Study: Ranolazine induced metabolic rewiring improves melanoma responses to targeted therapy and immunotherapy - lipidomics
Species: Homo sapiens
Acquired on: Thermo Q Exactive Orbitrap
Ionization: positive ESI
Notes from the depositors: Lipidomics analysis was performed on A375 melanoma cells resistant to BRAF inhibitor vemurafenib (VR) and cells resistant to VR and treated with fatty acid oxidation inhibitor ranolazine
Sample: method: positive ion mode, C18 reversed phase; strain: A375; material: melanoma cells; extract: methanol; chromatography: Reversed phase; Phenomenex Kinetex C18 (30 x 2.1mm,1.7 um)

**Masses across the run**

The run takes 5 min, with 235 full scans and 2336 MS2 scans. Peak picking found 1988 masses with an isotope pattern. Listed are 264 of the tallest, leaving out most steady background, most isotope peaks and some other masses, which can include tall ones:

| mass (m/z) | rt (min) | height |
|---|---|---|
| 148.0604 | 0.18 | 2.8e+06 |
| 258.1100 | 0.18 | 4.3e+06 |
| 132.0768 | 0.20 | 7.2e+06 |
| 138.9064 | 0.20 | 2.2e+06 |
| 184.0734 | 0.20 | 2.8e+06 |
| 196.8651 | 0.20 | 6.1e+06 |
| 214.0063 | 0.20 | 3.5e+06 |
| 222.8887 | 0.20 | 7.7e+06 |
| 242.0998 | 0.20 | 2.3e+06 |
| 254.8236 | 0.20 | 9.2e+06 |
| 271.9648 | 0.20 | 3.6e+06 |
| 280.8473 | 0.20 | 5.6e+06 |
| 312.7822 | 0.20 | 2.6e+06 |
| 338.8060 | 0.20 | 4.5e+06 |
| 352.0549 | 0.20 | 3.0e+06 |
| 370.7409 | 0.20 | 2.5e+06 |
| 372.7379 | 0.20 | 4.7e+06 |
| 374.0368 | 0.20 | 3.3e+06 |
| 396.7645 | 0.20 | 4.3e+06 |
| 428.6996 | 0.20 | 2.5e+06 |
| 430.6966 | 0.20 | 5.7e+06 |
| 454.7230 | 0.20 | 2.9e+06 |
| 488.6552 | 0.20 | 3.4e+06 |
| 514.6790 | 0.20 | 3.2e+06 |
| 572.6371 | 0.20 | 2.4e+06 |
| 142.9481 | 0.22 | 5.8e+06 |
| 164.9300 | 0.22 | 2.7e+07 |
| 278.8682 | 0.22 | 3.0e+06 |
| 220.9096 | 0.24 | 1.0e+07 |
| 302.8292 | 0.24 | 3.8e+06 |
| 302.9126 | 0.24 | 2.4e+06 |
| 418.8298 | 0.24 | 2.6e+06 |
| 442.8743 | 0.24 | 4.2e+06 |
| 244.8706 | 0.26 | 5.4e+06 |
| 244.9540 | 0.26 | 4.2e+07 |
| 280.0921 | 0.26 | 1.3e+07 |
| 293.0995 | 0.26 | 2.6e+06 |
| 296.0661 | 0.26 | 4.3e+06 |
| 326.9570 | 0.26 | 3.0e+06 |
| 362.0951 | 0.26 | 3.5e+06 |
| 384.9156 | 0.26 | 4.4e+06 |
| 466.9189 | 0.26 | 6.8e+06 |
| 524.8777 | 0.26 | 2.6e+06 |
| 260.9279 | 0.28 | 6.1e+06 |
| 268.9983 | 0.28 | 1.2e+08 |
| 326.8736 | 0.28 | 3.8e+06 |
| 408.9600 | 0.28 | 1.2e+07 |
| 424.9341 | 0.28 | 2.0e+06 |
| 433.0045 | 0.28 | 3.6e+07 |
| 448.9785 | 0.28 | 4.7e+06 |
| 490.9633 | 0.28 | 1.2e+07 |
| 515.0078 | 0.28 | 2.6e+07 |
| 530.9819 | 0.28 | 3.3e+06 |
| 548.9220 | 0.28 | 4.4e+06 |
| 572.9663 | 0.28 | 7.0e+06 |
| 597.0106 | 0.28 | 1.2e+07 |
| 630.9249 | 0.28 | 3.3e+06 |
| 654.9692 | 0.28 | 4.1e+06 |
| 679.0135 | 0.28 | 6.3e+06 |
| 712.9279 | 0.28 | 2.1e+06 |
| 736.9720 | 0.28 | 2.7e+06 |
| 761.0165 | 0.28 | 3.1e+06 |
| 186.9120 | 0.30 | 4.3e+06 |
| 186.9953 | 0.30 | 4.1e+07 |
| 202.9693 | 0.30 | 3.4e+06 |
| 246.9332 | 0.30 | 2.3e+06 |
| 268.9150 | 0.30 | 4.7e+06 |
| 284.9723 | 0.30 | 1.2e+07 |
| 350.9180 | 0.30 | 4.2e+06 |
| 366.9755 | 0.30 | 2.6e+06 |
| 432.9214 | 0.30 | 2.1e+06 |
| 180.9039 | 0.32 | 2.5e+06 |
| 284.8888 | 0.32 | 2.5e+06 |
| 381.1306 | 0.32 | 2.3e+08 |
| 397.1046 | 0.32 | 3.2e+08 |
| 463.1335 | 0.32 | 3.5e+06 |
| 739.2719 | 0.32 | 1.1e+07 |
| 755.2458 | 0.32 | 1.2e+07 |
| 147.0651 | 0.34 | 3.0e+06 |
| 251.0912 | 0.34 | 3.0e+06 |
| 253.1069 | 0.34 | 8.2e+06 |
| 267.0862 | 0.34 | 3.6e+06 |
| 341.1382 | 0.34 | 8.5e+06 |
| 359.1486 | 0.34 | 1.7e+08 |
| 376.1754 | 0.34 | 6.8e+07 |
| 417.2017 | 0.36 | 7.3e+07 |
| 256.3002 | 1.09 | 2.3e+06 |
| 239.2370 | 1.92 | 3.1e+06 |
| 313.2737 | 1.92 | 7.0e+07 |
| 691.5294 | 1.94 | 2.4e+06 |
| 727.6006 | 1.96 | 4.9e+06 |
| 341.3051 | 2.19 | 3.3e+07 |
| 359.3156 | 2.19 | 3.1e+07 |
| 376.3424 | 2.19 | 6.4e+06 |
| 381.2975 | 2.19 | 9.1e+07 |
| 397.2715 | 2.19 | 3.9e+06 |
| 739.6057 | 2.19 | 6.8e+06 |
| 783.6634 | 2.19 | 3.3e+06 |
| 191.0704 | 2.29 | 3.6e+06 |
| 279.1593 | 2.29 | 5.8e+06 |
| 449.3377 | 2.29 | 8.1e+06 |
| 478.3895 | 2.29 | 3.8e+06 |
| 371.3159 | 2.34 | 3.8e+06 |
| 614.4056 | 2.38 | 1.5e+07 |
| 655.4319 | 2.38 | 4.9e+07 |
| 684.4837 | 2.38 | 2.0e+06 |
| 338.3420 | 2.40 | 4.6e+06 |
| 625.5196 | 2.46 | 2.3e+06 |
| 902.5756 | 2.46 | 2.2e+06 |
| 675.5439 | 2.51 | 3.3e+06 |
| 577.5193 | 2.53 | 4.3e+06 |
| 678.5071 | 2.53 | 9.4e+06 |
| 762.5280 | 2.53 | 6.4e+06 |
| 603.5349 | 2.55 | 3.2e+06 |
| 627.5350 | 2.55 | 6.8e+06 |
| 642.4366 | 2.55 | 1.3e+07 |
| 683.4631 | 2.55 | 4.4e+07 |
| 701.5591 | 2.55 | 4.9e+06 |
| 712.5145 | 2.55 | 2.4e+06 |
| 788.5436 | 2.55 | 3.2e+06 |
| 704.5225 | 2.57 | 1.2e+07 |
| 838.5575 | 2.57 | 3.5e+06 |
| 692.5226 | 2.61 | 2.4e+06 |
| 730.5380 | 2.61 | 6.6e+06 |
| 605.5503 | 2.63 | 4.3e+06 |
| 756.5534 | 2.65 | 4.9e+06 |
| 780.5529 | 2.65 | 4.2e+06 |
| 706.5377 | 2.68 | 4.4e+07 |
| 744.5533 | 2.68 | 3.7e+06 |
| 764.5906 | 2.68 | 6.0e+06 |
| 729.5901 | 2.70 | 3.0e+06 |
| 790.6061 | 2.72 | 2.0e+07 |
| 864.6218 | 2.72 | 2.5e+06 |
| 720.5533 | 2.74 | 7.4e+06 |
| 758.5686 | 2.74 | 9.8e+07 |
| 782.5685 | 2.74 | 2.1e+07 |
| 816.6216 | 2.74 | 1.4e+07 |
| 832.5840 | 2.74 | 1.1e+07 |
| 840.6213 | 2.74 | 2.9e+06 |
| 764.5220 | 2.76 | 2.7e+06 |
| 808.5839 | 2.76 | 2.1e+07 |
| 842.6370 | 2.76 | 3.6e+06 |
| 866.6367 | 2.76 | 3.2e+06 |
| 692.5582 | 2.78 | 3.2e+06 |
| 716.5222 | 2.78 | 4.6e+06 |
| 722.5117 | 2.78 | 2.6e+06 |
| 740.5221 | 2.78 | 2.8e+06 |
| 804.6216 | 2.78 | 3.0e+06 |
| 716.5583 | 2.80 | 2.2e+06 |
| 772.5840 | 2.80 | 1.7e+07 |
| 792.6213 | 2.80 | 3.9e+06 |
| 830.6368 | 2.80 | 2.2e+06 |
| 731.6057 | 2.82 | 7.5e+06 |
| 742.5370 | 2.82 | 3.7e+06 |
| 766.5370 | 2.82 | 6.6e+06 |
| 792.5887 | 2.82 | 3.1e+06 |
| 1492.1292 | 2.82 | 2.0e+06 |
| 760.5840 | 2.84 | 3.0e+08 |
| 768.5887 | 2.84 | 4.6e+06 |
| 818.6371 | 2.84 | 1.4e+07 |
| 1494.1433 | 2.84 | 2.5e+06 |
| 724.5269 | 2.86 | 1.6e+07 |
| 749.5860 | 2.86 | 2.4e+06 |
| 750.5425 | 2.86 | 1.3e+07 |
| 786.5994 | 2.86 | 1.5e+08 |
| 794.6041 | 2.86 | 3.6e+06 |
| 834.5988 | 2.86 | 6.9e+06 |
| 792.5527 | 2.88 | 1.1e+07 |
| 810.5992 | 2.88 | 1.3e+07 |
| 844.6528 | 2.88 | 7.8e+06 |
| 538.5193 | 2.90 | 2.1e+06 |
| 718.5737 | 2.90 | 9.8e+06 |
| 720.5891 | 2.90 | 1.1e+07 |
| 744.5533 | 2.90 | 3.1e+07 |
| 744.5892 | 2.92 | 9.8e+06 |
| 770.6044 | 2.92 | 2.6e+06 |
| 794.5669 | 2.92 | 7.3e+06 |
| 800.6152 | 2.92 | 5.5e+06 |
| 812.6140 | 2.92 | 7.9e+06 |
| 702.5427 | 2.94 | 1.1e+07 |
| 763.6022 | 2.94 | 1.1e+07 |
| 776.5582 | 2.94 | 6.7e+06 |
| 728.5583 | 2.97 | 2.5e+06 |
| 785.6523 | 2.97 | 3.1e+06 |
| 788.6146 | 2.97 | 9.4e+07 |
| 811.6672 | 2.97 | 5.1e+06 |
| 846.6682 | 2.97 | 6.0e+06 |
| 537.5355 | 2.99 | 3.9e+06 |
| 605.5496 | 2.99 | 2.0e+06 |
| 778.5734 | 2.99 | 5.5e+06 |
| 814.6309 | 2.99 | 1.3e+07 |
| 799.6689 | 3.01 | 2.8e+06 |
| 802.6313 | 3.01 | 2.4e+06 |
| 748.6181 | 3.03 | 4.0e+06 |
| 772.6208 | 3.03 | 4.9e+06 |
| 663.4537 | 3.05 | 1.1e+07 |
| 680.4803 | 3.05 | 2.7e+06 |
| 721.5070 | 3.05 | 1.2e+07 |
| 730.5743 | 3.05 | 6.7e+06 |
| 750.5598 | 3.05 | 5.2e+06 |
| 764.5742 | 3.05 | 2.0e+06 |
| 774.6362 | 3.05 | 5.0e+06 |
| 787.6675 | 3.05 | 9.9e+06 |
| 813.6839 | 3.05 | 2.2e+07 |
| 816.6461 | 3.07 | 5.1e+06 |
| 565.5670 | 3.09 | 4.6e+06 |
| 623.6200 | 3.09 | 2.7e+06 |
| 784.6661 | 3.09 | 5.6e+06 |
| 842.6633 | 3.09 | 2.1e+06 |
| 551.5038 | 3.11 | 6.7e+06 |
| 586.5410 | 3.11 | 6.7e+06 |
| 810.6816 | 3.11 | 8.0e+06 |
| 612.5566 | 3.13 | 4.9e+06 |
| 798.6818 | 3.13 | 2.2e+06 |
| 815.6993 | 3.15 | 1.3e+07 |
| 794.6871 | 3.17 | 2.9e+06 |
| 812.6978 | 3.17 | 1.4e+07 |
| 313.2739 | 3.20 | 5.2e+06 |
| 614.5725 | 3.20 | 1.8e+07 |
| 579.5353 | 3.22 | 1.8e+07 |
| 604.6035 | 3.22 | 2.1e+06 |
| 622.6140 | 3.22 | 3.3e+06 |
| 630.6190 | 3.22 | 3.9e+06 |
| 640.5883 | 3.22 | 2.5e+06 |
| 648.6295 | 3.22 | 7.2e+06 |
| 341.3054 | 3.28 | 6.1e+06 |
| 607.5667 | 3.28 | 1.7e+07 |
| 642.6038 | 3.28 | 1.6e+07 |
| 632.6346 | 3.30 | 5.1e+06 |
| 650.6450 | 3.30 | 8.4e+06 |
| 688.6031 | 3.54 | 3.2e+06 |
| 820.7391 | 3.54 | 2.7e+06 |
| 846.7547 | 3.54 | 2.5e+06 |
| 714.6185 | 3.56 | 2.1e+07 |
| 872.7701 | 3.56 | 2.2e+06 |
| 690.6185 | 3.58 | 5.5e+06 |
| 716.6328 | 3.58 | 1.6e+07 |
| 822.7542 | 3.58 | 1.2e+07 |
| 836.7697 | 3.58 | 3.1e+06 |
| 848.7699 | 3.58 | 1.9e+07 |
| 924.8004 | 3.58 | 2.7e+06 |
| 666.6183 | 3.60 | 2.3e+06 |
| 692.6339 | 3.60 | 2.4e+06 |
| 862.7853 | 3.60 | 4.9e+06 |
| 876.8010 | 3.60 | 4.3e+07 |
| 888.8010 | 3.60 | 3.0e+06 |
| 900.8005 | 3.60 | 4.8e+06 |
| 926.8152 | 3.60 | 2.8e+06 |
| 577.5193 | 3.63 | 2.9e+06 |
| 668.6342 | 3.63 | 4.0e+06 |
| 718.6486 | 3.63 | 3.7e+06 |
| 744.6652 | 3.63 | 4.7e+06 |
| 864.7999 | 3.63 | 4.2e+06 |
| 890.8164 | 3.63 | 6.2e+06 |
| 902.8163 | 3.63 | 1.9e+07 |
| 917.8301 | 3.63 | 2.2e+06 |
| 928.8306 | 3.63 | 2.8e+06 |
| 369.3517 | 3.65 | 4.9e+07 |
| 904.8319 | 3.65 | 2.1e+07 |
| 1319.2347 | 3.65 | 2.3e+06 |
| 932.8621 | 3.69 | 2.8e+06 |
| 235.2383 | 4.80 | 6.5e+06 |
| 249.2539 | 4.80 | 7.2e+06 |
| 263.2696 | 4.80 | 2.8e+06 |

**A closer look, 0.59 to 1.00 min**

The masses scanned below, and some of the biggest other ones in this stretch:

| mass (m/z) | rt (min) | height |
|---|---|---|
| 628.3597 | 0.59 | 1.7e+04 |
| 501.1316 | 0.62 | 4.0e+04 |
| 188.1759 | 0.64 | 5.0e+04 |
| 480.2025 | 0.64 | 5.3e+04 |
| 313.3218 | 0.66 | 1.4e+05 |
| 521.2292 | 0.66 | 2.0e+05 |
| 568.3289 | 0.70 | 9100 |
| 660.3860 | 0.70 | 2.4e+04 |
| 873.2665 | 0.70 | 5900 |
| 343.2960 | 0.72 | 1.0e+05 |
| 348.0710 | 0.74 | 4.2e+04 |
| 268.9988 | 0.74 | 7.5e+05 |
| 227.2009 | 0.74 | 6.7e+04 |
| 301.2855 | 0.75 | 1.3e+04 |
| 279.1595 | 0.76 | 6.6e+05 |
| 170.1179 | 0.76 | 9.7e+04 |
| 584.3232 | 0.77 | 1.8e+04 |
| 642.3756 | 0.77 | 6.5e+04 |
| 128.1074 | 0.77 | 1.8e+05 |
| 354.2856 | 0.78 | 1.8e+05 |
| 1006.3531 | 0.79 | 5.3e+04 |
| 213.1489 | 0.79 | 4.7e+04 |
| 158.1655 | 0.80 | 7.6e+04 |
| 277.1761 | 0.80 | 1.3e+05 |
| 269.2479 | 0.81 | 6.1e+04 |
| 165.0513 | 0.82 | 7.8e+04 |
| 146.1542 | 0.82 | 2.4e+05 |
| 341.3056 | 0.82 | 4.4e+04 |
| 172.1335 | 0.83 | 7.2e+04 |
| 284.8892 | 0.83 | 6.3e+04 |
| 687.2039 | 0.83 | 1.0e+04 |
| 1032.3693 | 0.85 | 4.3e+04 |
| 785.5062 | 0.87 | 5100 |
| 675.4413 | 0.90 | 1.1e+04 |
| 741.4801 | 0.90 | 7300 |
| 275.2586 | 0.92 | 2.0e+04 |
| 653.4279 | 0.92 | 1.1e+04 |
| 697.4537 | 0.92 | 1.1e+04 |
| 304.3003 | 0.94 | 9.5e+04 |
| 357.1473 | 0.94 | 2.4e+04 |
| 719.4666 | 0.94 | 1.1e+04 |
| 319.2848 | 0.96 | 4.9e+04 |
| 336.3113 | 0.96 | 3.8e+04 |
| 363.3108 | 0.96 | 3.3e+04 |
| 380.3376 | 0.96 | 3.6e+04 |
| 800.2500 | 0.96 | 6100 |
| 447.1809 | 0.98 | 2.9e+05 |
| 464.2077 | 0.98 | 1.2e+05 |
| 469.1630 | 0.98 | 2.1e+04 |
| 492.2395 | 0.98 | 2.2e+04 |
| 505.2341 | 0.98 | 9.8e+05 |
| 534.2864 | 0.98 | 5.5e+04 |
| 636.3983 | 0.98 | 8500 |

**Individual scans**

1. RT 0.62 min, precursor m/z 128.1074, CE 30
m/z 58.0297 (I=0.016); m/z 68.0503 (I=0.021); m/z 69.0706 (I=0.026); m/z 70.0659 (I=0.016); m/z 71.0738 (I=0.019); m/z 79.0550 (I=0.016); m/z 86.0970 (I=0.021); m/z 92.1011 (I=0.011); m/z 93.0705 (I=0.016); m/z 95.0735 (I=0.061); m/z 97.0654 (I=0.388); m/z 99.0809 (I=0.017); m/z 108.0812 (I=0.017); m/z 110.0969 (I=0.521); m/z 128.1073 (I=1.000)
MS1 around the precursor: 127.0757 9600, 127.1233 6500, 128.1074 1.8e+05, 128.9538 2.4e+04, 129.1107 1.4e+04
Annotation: C7H14NO+; most likely C7H13NO as [M+H]+. No structure assigned.
Peak formulas, by exact mass:
68.0503 = C4H6N+ loss of C3H8O
69.0706 = C5H9+ loss of C2H5NO
86.0970 = C5H12N+ loss of C2H2O
97.0654 = C6H9O+ loss of CH5N
110.0969 = C7H12N+ loss of H2O
128.1073 = C7H14NO+ precursor
Structure candidates for C7H13NO [M+H]+, most likely first:
5-methyliminohexan-2-one, CN=C(C)CCC(C)=O, p=0.21
none of these, p=0.79

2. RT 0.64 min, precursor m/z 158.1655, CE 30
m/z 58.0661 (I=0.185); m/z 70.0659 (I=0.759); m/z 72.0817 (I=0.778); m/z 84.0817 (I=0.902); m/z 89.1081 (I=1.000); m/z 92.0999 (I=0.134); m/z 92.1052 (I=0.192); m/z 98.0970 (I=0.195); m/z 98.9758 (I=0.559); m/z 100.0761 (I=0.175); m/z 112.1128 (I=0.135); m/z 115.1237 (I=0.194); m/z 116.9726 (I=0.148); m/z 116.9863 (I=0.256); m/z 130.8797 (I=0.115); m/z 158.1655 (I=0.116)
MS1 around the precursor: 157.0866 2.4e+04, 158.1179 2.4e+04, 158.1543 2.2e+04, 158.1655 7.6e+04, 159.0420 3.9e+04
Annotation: C8H20N3+; most likely C8H19N3 as [M+H]+. No structure assigned.
Peak formulas, by exact mass:
58.0661 = C3H8N+
70.0659 = C4H8N+ loss of C4H12N2
72.0817 = C4H10N+ loss of C4H10N2
84.0817 = C5H10N+ loss of C3H10N2
89.1081 = C4H13N2+ loss of C4H7N
98.0970 = C6H12N+ loss of C2H8N2
112.1128 = C7H14N+ loss of CH6N2
115.1237 = C6H15N2+ loss of C2H5N
158.1655 = C8H20N3+ precursor
Structure candidates for C8H19N3 [M+H]+, most likely first:
N'-[3-(aziridin-1-yl)propyl]propane-1,3-diamine, NCCCNCCCN1CC1, p=0.20
NCC=CCNCCCCN (in silico), p=0.12
none of these, p=0.68

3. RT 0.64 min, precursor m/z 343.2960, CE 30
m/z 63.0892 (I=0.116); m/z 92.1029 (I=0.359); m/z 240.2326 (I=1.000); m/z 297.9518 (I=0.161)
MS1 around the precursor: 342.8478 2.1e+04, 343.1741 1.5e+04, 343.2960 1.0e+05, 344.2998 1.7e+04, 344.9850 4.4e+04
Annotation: Composition C19H39N2O3+; not identified further. Class: Carboxylic acids and derivatives.
Peak formulas, by exact mass:
240.2326 = C15H30NO+

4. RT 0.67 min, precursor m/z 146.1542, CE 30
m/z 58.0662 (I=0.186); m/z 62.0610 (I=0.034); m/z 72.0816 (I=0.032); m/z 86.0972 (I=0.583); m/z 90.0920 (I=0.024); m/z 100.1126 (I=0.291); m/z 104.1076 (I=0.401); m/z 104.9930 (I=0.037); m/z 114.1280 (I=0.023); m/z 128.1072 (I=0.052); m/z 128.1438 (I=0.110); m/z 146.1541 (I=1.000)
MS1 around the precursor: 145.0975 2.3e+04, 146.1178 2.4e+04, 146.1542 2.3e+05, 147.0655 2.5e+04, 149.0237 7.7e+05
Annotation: C8H20NO+; most likely C8H19NO as [M+H]+. No structure assigned. Class: Organonitrogen compounds.
Peak formulas, by exact mass:
58.0662 = C3H8N+ loss of C5H12O
62.0610 = C2H8NO+ loss of C6H12
72.0816 = C4H10N+ loss of C4H10O
86.0972 = C5H12N+ loss of C3H8O
90.0920 = C4H12NO+ loss of C4H8
100.1126 = C6H14N+ loss of C2H6O
104.1076 = C5H14NO+ loss of C3H6
128.1438 = C8H18N+ loss of H2O
146.1541 = C8H20NO+ precursor
Structure candidates for C8H19NO [M+H]+, most likely first:
N-ethyl-N-propylpropan-1-amine oxide, CCC[N+]([O-])(CC)CCC, p=0.31
CCCC[N+](C)([O-])CCC (in silico), p=0.06
none of these, p=0.63

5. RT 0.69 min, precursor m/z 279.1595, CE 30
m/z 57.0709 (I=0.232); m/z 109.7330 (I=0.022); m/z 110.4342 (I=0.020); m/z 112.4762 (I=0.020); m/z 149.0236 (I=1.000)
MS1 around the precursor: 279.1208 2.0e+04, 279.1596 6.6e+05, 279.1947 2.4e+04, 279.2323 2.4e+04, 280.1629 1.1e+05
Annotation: [M+H]+ of C16H22O4; a weak lead is Dibutyl phthalate, CCCCOC(=O)c1ccccc1C(=O)OCCCC or something close to it. Class: Benzene and substituted derivatives.
Peak formulas, by exact mass:
57.0709 = C4H9+
149.0236 = C8H5O3+
Structure candidates for C16H22O4 [M+H]+, most likely first:
Dibutyl phthalate, CCCCOC(=O)c1ccccc1C(=O)OCCCC, p=0.41
Diisobutyl phthalate, CC(C)COC(=O)c1ccccc1C(=O)OCC(C)C, p=0.09
MEHP, CCCCC(CC)COC(=O)c1ccccc1C(=O)O, p=0.07
Octyl hydrogen phthalate, CCCCCCCCOC(=O)c1ccccc1C(=O)O, p=0.05
none of these, p=0.38

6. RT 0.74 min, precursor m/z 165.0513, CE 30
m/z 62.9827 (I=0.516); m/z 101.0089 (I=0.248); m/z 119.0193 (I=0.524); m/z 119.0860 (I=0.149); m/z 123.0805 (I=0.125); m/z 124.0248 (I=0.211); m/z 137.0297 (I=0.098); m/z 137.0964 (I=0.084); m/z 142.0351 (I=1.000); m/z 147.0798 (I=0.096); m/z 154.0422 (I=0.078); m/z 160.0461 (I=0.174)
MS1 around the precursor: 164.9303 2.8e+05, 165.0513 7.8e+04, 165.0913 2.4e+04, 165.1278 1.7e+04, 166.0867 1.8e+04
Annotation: Reads as magnesium adduct ion (MgC6H9N2O2+). The spectrum may be mixed.

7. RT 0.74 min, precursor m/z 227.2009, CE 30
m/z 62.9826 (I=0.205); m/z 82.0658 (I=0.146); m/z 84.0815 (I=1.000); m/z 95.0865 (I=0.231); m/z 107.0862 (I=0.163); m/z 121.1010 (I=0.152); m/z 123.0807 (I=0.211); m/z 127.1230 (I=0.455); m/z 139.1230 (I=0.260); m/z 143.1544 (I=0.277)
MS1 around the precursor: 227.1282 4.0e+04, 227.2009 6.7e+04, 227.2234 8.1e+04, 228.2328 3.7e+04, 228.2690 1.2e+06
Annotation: Small ions: 95.0865 C7H11+. The spectrum may be mixed.

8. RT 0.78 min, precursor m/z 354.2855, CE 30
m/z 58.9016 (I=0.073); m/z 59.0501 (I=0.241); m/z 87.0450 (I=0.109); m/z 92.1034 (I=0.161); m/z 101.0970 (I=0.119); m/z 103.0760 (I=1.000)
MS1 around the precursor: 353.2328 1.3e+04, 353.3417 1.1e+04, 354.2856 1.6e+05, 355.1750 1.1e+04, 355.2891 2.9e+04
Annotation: C17H40NO6+; most likely C17H36O6 as [M+NH4]+. No structure assigned. Class: Organooxygen compounds.
Peak formulas, by exact mass:
59.0501 = C3H7O+
87.0450 = C4H7O2+
101.0970 = C6H13O+
103.0760 = C5H11O2+
Structure candidates for C17H36O6 [M+NH4]+, most likely first:
CCCCOCCOCCOCOCCOCCOCCCC, p=0.32
none of these, p=0.68

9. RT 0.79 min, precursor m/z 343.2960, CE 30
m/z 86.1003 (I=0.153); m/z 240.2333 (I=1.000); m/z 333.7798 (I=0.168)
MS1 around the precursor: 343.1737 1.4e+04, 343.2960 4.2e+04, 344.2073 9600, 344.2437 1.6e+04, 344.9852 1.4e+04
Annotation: Composition C19H39N2O3+; not identified further.
Peak formulas, by exact mass:
240.2333 = C15H30NO+

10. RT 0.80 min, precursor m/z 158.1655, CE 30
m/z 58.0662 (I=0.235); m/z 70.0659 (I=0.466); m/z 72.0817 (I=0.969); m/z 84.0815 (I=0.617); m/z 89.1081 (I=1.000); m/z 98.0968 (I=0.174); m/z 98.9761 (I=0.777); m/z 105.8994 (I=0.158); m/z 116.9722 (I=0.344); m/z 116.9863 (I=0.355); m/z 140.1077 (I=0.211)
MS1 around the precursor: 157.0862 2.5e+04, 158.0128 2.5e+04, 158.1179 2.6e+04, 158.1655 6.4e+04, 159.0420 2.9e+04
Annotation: C8H20N3+; most likely C8H19N3 as [M+H]+. No structure assigned.
Peak formulas, by exact mass:
58.0662 = C3H8N+
70.0659 = C4H8N+ loss of C4H12N2
72.0817 = C4H10N+ loss of C4H10N2
84.0815 = C5H10N+ loss of C3H10N2
89.1081 = C4H13N2+ loss of C4H7N
98.0968 = C6H12N+ loss of C2H8N2
Structure candidates for C8H19N3 [M+H]+, most likely first:
N'-[3-(aziridin-1-yl)propyl]propane-1,3-diamine, NCCCNCCCN1CC1, p=0.20
NCC=CCNCCCCN (in silico), p=0.12
none of these, p=0.68

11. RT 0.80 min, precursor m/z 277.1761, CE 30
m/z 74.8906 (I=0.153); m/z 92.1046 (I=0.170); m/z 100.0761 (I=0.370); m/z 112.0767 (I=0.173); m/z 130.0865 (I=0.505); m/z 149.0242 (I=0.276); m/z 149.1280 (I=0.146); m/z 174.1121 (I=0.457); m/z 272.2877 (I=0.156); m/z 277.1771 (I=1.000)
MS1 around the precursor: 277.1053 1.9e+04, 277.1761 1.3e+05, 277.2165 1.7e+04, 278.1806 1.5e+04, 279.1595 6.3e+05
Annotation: Tentative composition C12H25N2O5+.
Peak formulas, by exact mass:
100.0761 = C5H10NO+
112.0767 = C6H10NO+
130.0865 = C6H12NO2+
149.0242 = C8H5O3+
277.1771 = C12H25N2O5+ precursor

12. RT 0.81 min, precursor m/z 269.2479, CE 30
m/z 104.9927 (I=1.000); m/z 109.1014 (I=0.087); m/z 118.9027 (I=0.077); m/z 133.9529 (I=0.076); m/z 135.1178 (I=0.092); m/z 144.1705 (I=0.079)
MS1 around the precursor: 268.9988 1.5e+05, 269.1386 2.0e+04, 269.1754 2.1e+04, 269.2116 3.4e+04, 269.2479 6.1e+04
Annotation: Tentative composition C17H33O2+. Some main peaks are unassigned, so the spectrum may be mixed. The spectrum may be mixed.

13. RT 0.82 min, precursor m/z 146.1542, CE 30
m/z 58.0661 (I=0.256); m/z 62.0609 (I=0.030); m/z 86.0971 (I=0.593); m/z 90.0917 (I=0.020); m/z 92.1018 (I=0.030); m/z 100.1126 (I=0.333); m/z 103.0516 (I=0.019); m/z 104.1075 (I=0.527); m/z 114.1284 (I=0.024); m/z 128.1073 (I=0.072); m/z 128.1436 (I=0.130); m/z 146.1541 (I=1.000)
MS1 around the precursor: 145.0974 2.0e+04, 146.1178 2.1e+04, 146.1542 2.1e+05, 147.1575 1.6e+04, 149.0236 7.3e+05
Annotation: C8H20NO+; most likely C8H19NO as [M+H]+. No structure assigned. Class: Organonitrogen compounds.
Peak formulas, by exact mass:
58.0661 = C3H8N+ loss of C5H12O
62.0609 = C2H8NO+ loss of C6H12
86.0971 = C5H12N+ loss of C3H8O
100.1126 = C6H14N+ loss of C2H6O
104.1075 = C5H14NO+ loss of C3H6
114.1284 = C7H16N+ loss of CH4O
128.1436 = C8H18N+ loss of H2O
146.1541 = C8H20NO+ precursor
Structure candidates for C8H19NO [M+H]+, most likely first:
N-ethyl-N-propylpropan-1-amine oxide, CCC[N+]([O-])(CC)CCC, p=0.31
CCCC[N+](C)([O-])CCC (in silico), p=0.06
none of these, p=0.63

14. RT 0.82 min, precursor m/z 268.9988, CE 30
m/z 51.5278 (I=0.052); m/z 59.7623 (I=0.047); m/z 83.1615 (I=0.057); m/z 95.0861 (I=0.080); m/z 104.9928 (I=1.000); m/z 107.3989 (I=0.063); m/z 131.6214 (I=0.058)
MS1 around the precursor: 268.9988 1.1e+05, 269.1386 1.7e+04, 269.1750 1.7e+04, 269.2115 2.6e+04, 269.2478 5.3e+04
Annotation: Reads as salt cluster ion (C6H9O6Na4+). A better scan would help confirm this. The spectrum may be mixed.

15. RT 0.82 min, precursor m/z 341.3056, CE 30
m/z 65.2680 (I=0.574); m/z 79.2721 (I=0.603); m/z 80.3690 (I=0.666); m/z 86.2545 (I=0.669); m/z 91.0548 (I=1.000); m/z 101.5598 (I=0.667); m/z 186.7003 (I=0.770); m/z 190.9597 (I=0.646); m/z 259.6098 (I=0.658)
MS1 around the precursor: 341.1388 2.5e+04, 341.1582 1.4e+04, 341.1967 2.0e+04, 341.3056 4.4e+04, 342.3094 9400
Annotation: Tentative composition C21H41O3+. A better scan would help confirm this. Some main peaks are unassigned, so the spectrum may be mixed. The spectrum may be mixed.

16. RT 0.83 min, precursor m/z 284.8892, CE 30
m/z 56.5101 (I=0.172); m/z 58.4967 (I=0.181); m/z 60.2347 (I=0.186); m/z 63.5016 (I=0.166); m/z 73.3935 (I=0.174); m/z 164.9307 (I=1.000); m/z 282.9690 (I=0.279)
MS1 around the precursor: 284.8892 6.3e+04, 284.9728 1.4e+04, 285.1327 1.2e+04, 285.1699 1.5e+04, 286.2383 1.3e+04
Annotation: Likely inorganic or metal-containing ion. A better scan would help confirm this. The spectrum may be mixed.

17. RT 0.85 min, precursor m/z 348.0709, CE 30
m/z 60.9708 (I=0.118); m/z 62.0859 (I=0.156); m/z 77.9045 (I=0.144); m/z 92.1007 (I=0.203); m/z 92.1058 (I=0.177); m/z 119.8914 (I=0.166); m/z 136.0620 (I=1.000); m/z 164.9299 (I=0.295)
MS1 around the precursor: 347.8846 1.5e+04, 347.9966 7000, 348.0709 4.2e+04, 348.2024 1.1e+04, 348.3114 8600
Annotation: Tentative composition C10H15N5O7P+. A better scan would help confirm this. Some main peaks are unassigned, so the spectrum may be mixed. The spectrum may be mixed.

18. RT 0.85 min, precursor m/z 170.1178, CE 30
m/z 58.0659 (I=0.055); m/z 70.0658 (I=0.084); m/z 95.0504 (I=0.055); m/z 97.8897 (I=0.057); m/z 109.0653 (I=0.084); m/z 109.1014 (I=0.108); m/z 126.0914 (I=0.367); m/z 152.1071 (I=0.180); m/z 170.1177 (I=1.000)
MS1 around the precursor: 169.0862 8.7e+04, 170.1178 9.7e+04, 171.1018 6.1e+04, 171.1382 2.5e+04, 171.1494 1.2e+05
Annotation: Composition C9H16NO2+; not identified further.
Peak formulas, by exact mass:
58.0659 = C3H8N+
70.0658 = C4H8N+
95.0504 = C6H7O+ loss of C3H9NO
109.0653 = C7H9O+ loss of C2H7NO
109.1014 = C8H13+ loss of CH3NO2
126.0914 = C7H12NO+ loss of C2H4O
152.1071 = C9H14NO+ loss of H2O
170.1177 = C9H16NO2+ precursor

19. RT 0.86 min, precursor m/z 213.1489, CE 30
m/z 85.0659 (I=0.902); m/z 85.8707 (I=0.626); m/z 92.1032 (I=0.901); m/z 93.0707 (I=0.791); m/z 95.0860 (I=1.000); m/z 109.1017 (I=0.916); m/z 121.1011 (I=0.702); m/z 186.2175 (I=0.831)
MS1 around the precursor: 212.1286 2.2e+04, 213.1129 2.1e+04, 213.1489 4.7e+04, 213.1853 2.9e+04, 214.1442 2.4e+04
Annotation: Composition C12H21O3+; not identified further.
Peak formulas, by exact mass:
85.0659 = C5H9O+
93.0707 = C7H9+
95.0860 = C7H11+
109.1017 = C8H13+
121.1011 = C9H13+ loss of C3H8O3

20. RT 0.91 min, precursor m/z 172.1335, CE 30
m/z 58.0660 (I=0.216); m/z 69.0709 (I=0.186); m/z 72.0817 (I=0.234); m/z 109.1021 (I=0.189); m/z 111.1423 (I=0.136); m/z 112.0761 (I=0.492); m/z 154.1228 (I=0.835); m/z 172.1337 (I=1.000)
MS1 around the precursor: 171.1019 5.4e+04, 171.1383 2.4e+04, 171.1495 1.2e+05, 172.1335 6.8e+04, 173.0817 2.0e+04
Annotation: Composition C9H18NO2+; not identified further.
Peak formulas, by exact mass:
58.0660 = C3H8N+
69.0709 = C5H9+
72.0817 = C4H10N+
109.1021 = C8H13+ loss of CH5NO2
112.0761 = C6H10NO+ loss of C3H8O
154.1228 = C9H16NO+ loss of H2O
172.1337 = C9H18NO2+ precursor

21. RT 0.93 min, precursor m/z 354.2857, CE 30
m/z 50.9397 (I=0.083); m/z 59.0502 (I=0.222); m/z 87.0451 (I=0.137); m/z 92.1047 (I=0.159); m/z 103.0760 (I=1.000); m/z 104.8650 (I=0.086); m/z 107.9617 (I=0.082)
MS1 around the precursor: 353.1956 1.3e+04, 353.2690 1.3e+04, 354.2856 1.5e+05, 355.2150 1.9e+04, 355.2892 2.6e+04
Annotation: C17H40NO6+; most likely C17H36O6 as [M+NH4]+. No structure assigned. Class: Organooxygen compounds.
Peak formulas, by exact mass:
59.0502 = C3H7O+
87.0451 = C4H7O2+
103.0760 = C5H11O2+
Structure candidates for C17H36O6 [M+NH4]+, most likely first:
CCCCOCCOCCOCOCCOCCOCCCC, p=0.32
none of these, p=0.68

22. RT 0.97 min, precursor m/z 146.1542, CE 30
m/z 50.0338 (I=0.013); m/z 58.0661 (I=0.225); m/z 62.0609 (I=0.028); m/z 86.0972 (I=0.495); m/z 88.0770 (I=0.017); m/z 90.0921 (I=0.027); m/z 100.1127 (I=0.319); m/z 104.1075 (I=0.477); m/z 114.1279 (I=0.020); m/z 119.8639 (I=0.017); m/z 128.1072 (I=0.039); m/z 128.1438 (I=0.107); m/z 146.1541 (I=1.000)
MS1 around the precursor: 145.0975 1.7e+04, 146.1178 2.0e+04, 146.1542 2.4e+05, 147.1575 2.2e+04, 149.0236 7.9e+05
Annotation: C8H20NO+; most likely C8H19NO as [M+H]+. No structure assigned. Class: Organonitrogen compounds.
Peak formulas, by exact mass:
58.0661 = C3H8N+ loss of C5H12O
62.0609 = C2H8NO+ loss of C6H12
86.0972 = C5H12N+ loss of C3H8O
90.0921 = C4H12NO+ loss of C4H8
100.1127 = C6H14N+ loss of C2H6O
104.1075 = C5H14NO+ loss of C3H6
114.1279 = C7H16N+ loss of CH4O
128.1438 = C8H18N+ loss of H2O
146.1541 = C8H20NO+ precursor
Structure candidates for C8H19NO [M+H]+, most likely first:
N-ethyl-N-propylpropan-1-amine oxide, CCC[N+]([O-])(CC)CCC, p=0.31
CCCC[N+](C)([O-])CCC (in silico), p=0.06
none of these, p=0.63

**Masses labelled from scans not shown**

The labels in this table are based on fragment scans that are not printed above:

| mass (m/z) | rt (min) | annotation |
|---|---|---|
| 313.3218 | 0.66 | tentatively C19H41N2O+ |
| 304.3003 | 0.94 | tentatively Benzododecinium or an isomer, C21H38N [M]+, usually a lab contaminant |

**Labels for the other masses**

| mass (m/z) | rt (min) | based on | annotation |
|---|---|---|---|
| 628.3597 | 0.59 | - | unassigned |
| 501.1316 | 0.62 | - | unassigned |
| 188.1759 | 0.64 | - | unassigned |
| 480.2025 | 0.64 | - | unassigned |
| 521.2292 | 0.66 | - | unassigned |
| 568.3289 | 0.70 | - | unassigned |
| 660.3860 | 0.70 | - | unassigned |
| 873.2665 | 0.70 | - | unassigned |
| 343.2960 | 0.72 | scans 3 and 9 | C19H39N2O3+ |
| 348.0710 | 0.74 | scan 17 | tentatively C10H15N5O7P+ (the spectrum may be mixed) |
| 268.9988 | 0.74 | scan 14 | probably a salt cluster ion |
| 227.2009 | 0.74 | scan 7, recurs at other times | unassigned (perhaps background, or a peak's tail) |
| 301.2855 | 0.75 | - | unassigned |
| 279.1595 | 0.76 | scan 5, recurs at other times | tentatively Dibutyl phthalate or an isomer, C16H22O4 [M+H]+, usually a lab contaminant (perhaps background, or a peak's tail) |
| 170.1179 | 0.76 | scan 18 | C9H16NO2+ |
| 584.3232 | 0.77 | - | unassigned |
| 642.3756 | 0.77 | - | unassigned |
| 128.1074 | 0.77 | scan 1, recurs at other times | probably C7H13NO [M+H]+ (perhaps background, or a peak's tail) |
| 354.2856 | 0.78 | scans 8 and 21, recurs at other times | probably C17H36O6 [M+NH4]+ (perhaps background, or a peak's tail) |
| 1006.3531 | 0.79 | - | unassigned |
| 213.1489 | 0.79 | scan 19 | C12H21O3+ |
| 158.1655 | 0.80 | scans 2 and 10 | probably C8H19N3 [M+H]+ |
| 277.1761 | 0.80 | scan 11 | tentatively C12H25N2O5+ |
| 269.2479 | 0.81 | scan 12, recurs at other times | tentatively C17H33O2+ (the spectrum may be mixed) (perhaps background, or a peak's tail) |
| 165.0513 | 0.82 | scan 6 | probably a magnesium adduct ion |
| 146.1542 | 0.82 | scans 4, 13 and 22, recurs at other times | probably C8H19NO [M+H]+ (perhaps background, or a peak's tail) |
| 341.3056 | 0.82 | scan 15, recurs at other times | tentatively C21H41O3+ (the spectrum may be mixed) (perhaps background, or a peak's tail) |
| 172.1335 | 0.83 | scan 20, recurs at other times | C9H18NO2+ (perhaps background, or a peak's tail) |
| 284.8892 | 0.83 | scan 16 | probably an inorganic or metal-containing ion |
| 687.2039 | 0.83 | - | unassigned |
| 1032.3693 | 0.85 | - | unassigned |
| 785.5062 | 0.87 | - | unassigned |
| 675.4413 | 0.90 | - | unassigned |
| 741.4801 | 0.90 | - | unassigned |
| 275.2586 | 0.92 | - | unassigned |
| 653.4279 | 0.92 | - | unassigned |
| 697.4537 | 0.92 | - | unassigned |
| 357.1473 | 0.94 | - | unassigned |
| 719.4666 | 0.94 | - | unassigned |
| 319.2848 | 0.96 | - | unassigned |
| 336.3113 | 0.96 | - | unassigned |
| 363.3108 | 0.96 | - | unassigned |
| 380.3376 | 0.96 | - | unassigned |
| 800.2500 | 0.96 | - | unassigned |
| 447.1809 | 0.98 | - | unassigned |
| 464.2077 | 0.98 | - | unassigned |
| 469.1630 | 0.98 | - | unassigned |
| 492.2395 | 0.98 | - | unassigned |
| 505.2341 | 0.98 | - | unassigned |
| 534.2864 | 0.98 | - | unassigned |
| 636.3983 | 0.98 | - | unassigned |